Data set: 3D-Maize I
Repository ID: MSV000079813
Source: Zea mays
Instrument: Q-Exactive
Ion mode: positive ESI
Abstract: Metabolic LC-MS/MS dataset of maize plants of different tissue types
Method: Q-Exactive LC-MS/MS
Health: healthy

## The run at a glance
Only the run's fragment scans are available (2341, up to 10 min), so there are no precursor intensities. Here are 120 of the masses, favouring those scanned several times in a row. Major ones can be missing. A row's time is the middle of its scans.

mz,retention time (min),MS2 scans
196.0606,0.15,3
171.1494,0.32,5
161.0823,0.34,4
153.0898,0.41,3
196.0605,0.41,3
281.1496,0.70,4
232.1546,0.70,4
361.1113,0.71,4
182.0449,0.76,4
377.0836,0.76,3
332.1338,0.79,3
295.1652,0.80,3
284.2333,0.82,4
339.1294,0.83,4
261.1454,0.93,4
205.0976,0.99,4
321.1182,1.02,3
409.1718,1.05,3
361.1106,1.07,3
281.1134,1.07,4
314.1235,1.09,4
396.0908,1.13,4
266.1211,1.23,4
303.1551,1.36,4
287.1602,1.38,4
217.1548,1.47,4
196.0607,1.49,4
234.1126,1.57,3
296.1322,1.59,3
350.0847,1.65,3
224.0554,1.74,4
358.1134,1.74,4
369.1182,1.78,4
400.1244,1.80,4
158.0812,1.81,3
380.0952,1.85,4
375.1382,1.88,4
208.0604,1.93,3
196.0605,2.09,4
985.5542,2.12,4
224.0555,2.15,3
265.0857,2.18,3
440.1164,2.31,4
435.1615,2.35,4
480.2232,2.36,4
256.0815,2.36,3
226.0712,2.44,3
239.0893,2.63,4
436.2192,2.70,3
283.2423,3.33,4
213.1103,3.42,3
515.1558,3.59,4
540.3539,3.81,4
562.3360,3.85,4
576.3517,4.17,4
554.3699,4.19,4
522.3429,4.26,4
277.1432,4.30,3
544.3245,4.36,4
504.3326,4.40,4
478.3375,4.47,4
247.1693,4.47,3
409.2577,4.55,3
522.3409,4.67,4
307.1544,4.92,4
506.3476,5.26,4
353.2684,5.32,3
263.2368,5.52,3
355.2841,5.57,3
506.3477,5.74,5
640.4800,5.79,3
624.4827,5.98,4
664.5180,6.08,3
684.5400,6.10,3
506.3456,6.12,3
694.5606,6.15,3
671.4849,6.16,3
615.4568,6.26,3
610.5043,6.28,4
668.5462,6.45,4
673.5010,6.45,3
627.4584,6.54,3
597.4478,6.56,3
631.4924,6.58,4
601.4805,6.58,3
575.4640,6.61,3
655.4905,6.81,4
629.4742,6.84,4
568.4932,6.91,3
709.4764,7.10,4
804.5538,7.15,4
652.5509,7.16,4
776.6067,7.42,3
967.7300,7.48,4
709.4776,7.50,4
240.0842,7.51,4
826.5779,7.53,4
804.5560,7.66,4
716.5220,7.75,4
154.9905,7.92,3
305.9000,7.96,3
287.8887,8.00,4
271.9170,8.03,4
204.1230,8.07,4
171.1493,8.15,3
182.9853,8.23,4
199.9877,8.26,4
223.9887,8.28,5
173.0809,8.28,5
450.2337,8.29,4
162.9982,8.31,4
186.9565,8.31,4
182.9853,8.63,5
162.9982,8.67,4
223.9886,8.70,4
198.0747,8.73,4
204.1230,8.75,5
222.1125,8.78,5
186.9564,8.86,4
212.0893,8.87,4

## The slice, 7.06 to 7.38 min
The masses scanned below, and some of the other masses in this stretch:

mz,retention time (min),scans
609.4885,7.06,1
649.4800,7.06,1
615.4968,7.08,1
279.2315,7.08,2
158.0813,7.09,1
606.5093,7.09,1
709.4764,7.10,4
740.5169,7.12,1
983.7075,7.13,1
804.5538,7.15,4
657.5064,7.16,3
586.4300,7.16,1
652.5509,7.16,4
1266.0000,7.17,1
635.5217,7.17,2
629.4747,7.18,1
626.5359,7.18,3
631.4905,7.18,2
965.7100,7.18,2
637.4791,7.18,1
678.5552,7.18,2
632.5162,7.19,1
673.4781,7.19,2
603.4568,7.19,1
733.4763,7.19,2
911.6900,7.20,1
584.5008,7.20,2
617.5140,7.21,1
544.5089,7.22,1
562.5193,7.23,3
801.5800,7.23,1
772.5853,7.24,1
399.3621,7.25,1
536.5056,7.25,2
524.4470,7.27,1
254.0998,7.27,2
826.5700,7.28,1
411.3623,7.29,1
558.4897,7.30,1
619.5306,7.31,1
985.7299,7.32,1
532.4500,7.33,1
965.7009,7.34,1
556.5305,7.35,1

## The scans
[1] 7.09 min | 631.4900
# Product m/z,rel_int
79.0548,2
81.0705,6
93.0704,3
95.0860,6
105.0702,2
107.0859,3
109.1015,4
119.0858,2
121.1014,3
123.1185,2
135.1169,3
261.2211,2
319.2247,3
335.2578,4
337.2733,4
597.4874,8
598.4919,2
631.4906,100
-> Tentative composition C37H68NaO6+. This scan alone may not settle the call.
Peak assignments: m/z 79.0548 C6H7+ | m/z 81.0705 C6H9+ | m/z 93.0704 C7H9+ | m/z 95.0860 C7H11+ | m/z 105.0702 C8H9+ | m/z 107.0859 C8H11+ | m/z 109.1015 C8H13+ | m/z 119.0858 C9H11+ | m/z 135.1169 C10H15+ | m/z 261.2211 C18H29O+ | m/z 319.2247 C18H32NaO3+ | m/z 631.4906 precursor

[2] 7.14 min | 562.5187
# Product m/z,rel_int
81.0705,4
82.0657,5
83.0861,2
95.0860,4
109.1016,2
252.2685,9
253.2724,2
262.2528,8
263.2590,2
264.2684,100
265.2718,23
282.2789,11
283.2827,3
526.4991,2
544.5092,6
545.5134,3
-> Cer 18:1;O2/18:2, C36H67NO3, [M+H]+; ceramide by its class-specific fragments.
Peak assignments: m/z 82.0657 C5H8N+ | m/z 95.0860 C7H11+ | m/z 252.2685 C17H34N+ | m/z 262.2528 C18H32N+ | m/z 264.2684 C18H34N+ | m/z 282.2789 C18H36NO+ | m/z 544.5092 C36H66NO2+ loss of H2O

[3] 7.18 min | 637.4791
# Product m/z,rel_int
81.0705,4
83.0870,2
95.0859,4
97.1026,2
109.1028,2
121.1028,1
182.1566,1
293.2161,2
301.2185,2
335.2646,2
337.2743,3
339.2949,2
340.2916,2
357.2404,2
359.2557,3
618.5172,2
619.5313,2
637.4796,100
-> Tentative composition C39H66NaO5+.

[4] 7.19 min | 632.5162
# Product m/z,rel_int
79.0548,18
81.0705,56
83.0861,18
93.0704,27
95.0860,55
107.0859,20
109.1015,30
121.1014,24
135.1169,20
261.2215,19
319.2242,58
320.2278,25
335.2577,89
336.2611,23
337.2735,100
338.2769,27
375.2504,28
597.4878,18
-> Fragments with one fitting formula: 135.1169 C10H15+, 109.1015 C8H13+, 107.0859 C8H11+, 95.0860 C7H11+, 93.0704 C7H9+, 83.0861 C6H11+, 81.0705 C6H9+, 79.0548 C6H7+. No confident formula. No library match.

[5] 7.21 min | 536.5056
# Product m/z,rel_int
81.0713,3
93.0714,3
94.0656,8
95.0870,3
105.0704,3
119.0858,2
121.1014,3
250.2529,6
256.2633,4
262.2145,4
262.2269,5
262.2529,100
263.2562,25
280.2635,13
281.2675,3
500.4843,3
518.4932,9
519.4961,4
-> C34H66NO3+; most likely C34H65NO3 as [M+H]+. No structure assigned.
Peak assignments: m/z 94.0656 C6H8N+ | m/z 250.2529 C17H32N+ | m/z 262.2529 C18H32N+ | m/z 280.2635 C18H34NO+ | m/z 518.4932 C34H64NO2+ loss of H2O

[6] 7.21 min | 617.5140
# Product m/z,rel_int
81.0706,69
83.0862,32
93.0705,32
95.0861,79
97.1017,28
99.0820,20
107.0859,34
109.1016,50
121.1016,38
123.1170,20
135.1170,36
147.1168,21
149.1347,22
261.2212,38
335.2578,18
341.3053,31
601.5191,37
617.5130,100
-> Tentative composition C39H69O5+.
Peak assignments: m/z 81.0706 C6H9+ | m/z 83.0862 C6H11+ | m/z 93.0705 C7H9+ | m/z 95.0861 C7H11+ | m/z 97.1017 C7H13+ | m/z 107.0859 C8H11+ | m/z 109.1016 C8H13+ | m/z 135.1170 C10H15+ | m/z 147.1168 C11H15+ | m/z 261.2212 C18H29O+ | m/z 335.2578 C21H35O3+ | m/z 341.3053 C21H41O3+ | m/z 617.5130 precursor

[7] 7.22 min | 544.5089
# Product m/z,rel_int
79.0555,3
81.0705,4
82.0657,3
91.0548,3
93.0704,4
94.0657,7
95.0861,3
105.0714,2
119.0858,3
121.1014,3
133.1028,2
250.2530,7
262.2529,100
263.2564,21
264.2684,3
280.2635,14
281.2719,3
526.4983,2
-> Comes out with scan 2, and the two masses fit one molecule, C36H67NO3, as [M+H]+ there and [M+H-H2O]+ here. Tentatively the lipid Cer 36:3;O2 (C36H67NO3, [M+H-H2O]+).
Peak assignments: m/z 81.0705 C6H9+ | m/z 93.0704 C7H9+ | m/z 94.0657 C6H8N+ | m/z 250.2530 C17H32N+ | m/z 262.2529 C18H32N+ | m/z 280.2635 C18H34NO+

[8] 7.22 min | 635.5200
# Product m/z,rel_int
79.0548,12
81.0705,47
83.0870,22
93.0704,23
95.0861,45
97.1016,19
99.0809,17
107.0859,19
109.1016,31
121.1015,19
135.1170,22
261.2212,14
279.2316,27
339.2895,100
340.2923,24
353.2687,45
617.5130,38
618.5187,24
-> Tentative formulas, best first: C34H71N2O8+, score 0.57; C37H72NaO6+, score 0.08. Top candidate: [M+H]+ of C34H70N2O8. If C34H71N2O8+: fragments: 617.5130 C34H69N2O7+, 339.2895 C21H39O3+, 279.2316 C18H31O2+, 261.2212 C18H29O+, 135.1170 C10H15+, 109.1016 C8H13+, 107.0859 C8H11+, 99.0809 C6H11O+, 97.1016 C7H13+, 95.0861 C7H11+, 93.0704 C7H9+, 81.0705 C6H9+, 79.0548 C6H7+. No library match.

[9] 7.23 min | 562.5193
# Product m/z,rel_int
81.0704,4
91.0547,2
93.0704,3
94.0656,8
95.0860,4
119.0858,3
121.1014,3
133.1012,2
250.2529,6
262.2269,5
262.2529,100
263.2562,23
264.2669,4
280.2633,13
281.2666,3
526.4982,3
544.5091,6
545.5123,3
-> Likely the lipid Cer 36:3;O2 (C36H67NO3, [M+H]+).
Peak assignments: m/z 94.0656 C6H8N+ | m/z 250.2529 C17H32N+ | m/z 262.2529 C18H32N+ | m/z 280.2633 C18H34NO+ | m/z 544.5091 C36H66NO2+ loss of H2O

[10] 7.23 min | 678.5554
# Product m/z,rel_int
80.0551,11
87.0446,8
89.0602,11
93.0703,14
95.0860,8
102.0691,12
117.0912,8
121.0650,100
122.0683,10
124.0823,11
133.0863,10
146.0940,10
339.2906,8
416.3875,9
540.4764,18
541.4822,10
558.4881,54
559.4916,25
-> Fragments with one fitting formula: 133.0863 C6H13O3+, 121.0650 C8H9O+, 117.0912 C6H13O2+, 95.0860 C7H11+, 93.0703 C7H9+, 89.0602 C4H9O2+, 87.0446 C4H7O2+. No confident formula. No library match.

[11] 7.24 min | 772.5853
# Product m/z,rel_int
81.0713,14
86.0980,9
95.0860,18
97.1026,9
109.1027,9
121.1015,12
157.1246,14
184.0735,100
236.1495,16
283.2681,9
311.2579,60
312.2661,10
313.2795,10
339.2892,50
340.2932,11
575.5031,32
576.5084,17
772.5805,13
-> The ion is C43H83NO8P+.
Peak assignments: m/z 95.0860 C7H11+ | m/z 184.0735 C5H15NO4P+ | m/z 236.1495 C10H22NO5+ | m/z 311.2579 C19H35O3+ | m/z 339.2892 C21H39O3+ | m/z 575.5031 C37H67O4+ loss of C6H16NO4P | m/z 772.5805 precursor

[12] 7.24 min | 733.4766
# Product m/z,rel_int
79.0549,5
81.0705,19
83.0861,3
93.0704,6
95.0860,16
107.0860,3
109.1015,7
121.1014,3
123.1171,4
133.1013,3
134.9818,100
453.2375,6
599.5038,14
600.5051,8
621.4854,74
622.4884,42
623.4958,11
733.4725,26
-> [M+Na]+ of C40H71O8P; a weak lead is CCCCCC=CCC=CCCCCCCCC(=O)OCC(COP(=O)(O)OC)OC(=O)CCCCCCCC=CCC=CCCCCC or something close to it. This scan alone may not settle the call.
Peak assignments: m/z 79.0549 C6H7+ | m/z 81.0705 C6H9+ | m/z 93.0704 C7H9+ | m/z 95.0860 C7H11+ | m/z 109.1015 C8H13+ | m/z 134.9818 CH5NaO4P+ | m/z 453.2375 C22H39NaO6P+ | m/z 733.4725 precursor

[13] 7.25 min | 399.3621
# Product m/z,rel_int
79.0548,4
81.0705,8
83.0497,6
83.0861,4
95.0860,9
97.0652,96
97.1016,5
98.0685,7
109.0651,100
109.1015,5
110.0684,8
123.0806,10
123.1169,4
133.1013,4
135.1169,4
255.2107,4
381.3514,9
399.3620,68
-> The ion is C28H47O+.
Peak assignments: m/z 81.0705 C6H9+ | m/z 83.0497 C5H7O+ | m/z 83.0861 C6H11+ | m/z 95.0860 C7H11+ | m/z 97.0652 C6H9O+ | m/z 97.1016 C7H13+ | m/z 109.0651 C7H9O+ | m/z 109.1015 C8H13+ | m/z 123.0806 C8H11O+ | m/z 381.3514 C28H45+ loss of H2O | m/z 399.3620 precursor

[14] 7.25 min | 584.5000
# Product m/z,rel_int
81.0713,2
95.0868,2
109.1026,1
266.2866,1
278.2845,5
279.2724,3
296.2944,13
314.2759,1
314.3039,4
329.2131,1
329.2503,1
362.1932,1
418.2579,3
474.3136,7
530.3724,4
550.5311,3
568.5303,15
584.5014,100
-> Comes out with scan 2, and the two masses fit one molecule, C36H67NO3, as [M+H]+ there and [M+Na]+ here. The ion is then C36H67NNaO3+.

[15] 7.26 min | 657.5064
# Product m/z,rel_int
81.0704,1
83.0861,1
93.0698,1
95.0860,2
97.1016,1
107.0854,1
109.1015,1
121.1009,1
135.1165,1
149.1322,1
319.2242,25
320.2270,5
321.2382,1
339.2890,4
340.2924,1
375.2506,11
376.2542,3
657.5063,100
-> Tentative composition C39H70NaO6+.
Peak assignments: m/z 81.0704 C6H9+ | m/z 95.0860 C7H11+ | m/z 97.1016 C7H13+ | m/z 109.1015 C8H13+ | m/z 319.2242 C18H32NaO3+ | m/z 375.2506 C21H36NaO4+ | m/z 657.5063 precursor

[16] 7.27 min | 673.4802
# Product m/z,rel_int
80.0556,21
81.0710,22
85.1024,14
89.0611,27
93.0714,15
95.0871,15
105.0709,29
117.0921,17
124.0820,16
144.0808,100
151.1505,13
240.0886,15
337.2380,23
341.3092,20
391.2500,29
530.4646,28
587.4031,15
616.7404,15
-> Tentative composition C37H70O8P+. Another ion of the same compound would help confirm this.

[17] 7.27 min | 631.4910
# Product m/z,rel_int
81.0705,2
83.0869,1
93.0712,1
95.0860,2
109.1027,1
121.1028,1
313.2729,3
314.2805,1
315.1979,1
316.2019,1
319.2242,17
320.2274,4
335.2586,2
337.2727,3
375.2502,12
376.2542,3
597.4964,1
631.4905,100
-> Tentative composition C37H68NaO6+.
Peak assignments: m/z 81.0705 C6H9+ | m/z 95.0860 C7H11+ | m/z 319.2242 C18H32NaO3+ | m/z 335.2586 C21H35O3+ | m/z 337.2727 C19H38NaO3+ | m/z 375.2502 C21H36NaO4+ | m/z 631.4905 precursor

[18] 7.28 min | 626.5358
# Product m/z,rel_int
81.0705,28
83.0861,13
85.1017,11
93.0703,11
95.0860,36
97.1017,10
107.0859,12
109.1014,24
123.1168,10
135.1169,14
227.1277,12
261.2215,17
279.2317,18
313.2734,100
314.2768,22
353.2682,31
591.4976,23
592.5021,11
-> Tentative composition C37H72NO6+.
Peak assignments: m/z 81.0705 C6H9+ | m/z 83.0861 C6H11+ | m/z 85.1017 C6H13+ | m/z 93.0703 C7H9+ | m/z 95.0860 C7H11+ | m/z 97.1017 C7H13+ | m/z 107.0859 C8H11+ | m/z 109.1014 C8H13+ | m/z 135.1169 C10H15+ | m/z 227.1277 C12H19O4+ | m/z 261.2215 C18H29O+ | m/z 279.2317 C18H31O2+ | m/z 313.2734 C19H37O3+ | m/z 353.2682 C21H37O4+ | m/z 591.4976 C37H67O5+ loss of H2O + NH3

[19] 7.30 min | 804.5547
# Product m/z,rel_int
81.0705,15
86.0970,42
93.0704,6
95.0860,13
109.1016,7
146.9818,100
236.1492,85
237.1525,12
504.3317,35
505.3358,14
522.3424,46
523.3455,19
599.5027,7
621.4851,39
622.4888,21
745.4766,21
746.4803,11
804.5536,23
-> C44H80NNaO8P+; most likely C44H80NO8P as [M+Na]+. No structure assigned. This scan alone may not settle the call.
Peak assignments: m/z 81.0705 C6H9+ | m/z 86.0970 C5H12N+ | m/z 93.0704 C7H9+ | m/z 95.0860 C7H11+ | m/z 109.1016 C8H13+ | m/z 146.9818 C2H5NaO4P+ | m/z 236.1492 C10H22NO5+ | m/z 745.4766 C41H71NaO8P+ loss of C3H9N | m/z 804.5536 precursor

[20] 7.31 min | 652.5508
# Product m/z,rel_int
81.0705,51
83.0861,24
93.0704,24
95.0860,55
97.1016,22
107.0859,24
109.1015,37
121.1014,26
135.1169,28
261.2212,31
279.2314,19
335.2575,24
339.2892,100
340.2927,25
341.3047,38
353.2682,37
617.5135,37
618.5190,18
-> Tentative composition C39H74NO6+.
Peak assignments: m/z 81.0705 C6H9+ | m/z 83.0861 C6H11+ | m/z 93.0704 C7H9+ | m/z 95.0860 C7H11+ | m/z 97.1016 C7H13+ | m/z 107.0859 C8H11+ | m/z 109.1015 C8H13+ | m/z 135.1169 C10H15+ | m/z 261.2212 C18H29O+ | m/z 279.2314 C18H31O2+ | m/z 335.2575 C21H35O3+ | m/z 339.2892 C21H39O3+ | m/z 341.3047 C21H41O3+ | m/z 353.2682 C21H37O4+ | m/z 617.5135 C39H69O5+ loss of H2O + NH3

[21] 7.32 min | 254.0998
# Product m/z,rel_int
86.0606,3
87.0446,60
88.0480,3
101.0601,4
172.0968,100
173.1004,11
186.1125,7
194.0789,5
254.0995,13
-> [M+Na]+ of C10H17NO5; best candidate, uncertain: 2-[acetyl(2-acetyloxyethyl)amino]ethyl acetate, CC(=O)OCCN(CCOC(C)=O)C(C)=O. Likely class: Carboxylic acids and derivatives.
Peak assignments: m/z 87.0446 C4H7O2+ loss of C6H10NNaO3 | m/z 101.0601 C5H9O2+ loss of C5H8NNaO3 | m/z 172.0968 C8H14NO3+ loss of C2H3NaO2 | m/z 186.1125 C9H16NO3+ loss of CHNaO2 | m/z 194.0789 C8H13NNaO3+ loss of C2H4O2 | m/z 254.0995 precursor
Structure candidates for C10H17NO5 [M+Na]+, most likely first: 2-[acetyl(2-acetyloxyethyl)amino]ethyl acetate, CC(=O)OCCN(CCOC(C)=O)C(C)=O 65% | something else 35%

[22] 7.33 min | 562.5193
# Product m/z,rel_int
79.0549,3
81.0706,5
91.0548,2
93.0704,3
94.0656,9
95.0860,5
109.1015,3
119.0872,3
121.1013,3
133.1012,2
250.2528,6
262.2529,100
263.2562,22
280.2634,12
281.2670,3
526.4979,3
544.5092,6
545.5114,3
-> Likely the lipid Cer 36:3;O2 (C36H67NO3, [M+H]+).
Peak assignments: m/z 81.0706 C6H9+ | m/z 94.0656 C6H8N+ | m/z 95.0860 C7H11+ | m/z 250.2528 C17H32N+ | m/z 262.2529 C18H32N+ | m/z 280.2634 C18H34NO+ | m/z 544.5092 C36H66NO2+ loss of H2O

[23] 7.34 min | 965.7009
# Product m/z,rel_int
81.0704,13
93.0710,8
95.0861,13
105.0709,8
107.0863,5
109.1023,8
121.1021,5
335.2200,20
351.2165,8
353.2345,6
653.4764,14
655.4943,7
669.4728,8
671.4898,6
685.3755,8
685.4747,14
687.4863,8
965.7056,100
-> Fragments with one fitting formula: 107.0863 C8H11+, 95.0861 C7H11+, 81.0704 C6H9+. No confident formula. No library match.

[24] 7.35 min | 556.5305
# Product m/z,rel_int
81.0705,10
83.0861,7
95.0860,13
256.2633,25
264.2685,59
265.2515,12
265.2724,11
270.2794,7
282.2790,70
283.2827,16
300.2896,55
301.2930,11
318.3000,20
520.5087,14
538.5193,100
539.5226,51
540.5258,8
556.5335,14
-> The ion is C34H70NO4+.
Peak assignments: m/z 81.0705 C6H9+ | m/z 83.0861 C6H11+ | m/z 95.0860 C7H11+ | m/z 256.2633 C16H34NO+ | m/z 264.2685 C18H34N+ | m/z 270.2794 C17H36NO+ | m/z 282.2790 C18H36NO+ | m/z 300.2896 C18H38NO2+ | m/z 318.3000 C18H40NO3+ | m/z 520.5087 C34H66NO2+ loss of 2 H2O | m/z 538.5193 C34H68NO3+ loss of H2O | m/z 556.5335 precursor

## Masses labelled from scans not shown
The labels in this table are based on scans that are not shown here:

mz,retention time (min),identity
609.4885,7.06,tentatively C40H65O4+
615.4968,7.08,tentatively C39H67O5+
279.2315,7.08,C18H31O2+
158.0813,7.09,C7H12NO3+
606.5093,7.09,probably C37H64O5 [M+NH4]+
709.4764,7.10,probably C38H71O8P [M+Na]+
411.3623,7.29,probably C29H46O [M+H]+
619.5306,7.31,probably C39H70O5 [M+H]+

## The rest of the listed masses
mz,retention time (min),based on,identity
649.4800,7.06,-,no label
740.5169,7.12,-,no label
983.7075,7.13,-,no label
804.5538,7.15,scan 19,probably C44H80NO8P [M+Na]+
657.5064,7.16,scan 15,tentatively C39H70NaO6+
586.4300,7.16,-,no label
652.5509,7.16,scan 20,tentatively C39H74NO6+
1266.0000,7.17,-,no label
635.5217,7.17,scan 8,no label
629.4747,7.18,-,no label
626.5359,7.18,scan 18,tentatively C37H72NO6+
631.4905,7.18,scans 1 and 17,tentatively C37H68NaO6+
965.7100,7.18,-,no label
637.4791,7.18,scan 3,tentatively C39H66NaO5+
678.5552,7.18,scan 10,no label
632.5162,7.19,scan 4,no label
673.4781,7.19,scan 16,tentatively C37H70O8P+
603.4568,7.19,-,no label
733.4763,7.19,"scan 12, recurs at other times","tentatively CCCCCC=CCC=CCCCCCCCC(=O)OCC(COP(=O)(O)OC)OC(=O)CCCCCCCC=CCC=CCCCCC or an isomer, C40H71O8P [M+Na]+ (perhaps background, or a peak's tail)"
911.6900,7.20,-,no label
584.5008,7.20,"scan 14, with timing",probably [M+Na]+ of the molecule that gives 562.5193 (Cer 18:1;O2/18:2)
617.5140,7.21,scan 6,tentatively C39H69O5+
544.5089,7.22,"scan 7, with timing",probably [M+H-H2O]+ of the molecule that gives 562.5193 (Cer 18:1;O2/18:2)
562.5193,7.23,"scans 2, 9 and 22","Cer 18:1;O2/18:2, C36H67NO3 [M+H]+"
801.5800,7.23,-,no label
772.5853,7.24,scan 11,C43H83NO8P+
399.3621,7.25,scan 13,C28H47O+
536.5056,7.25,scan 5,probably C34H65NO3 [M+H]+
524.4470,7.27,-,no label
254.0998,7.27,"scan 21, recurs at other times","tentatively 2-[acetyl(2-acetyloxyethyl)amino]ethyl acetate, C10H17NO5 [M+Na]+, usually a lab contaminant (perhaps background, or a peak's tail)"
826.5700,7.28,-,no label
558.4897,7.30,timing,probably [M+Na]+ of the molecule that gives 536.5056 (C34H65NO3)
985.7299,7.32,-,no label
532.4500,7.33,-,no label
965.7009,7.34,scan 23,no label
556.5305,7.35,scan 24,C34H70NO4+

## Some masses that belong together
- At 7.23 min, 3 masses probably come from one molecule, Cer 18:1;O2/18:2 (C36H67NO3): 562.5193 [M+H]+, 584.5008 [M+Na]+ and 544.5089 [M+H-H2O]+.
- At 7.25 min, 2 masses probably come from one molecule, C34H65NO3: 536.5056 [M+H]+ and 558.4897 [M+Na]+.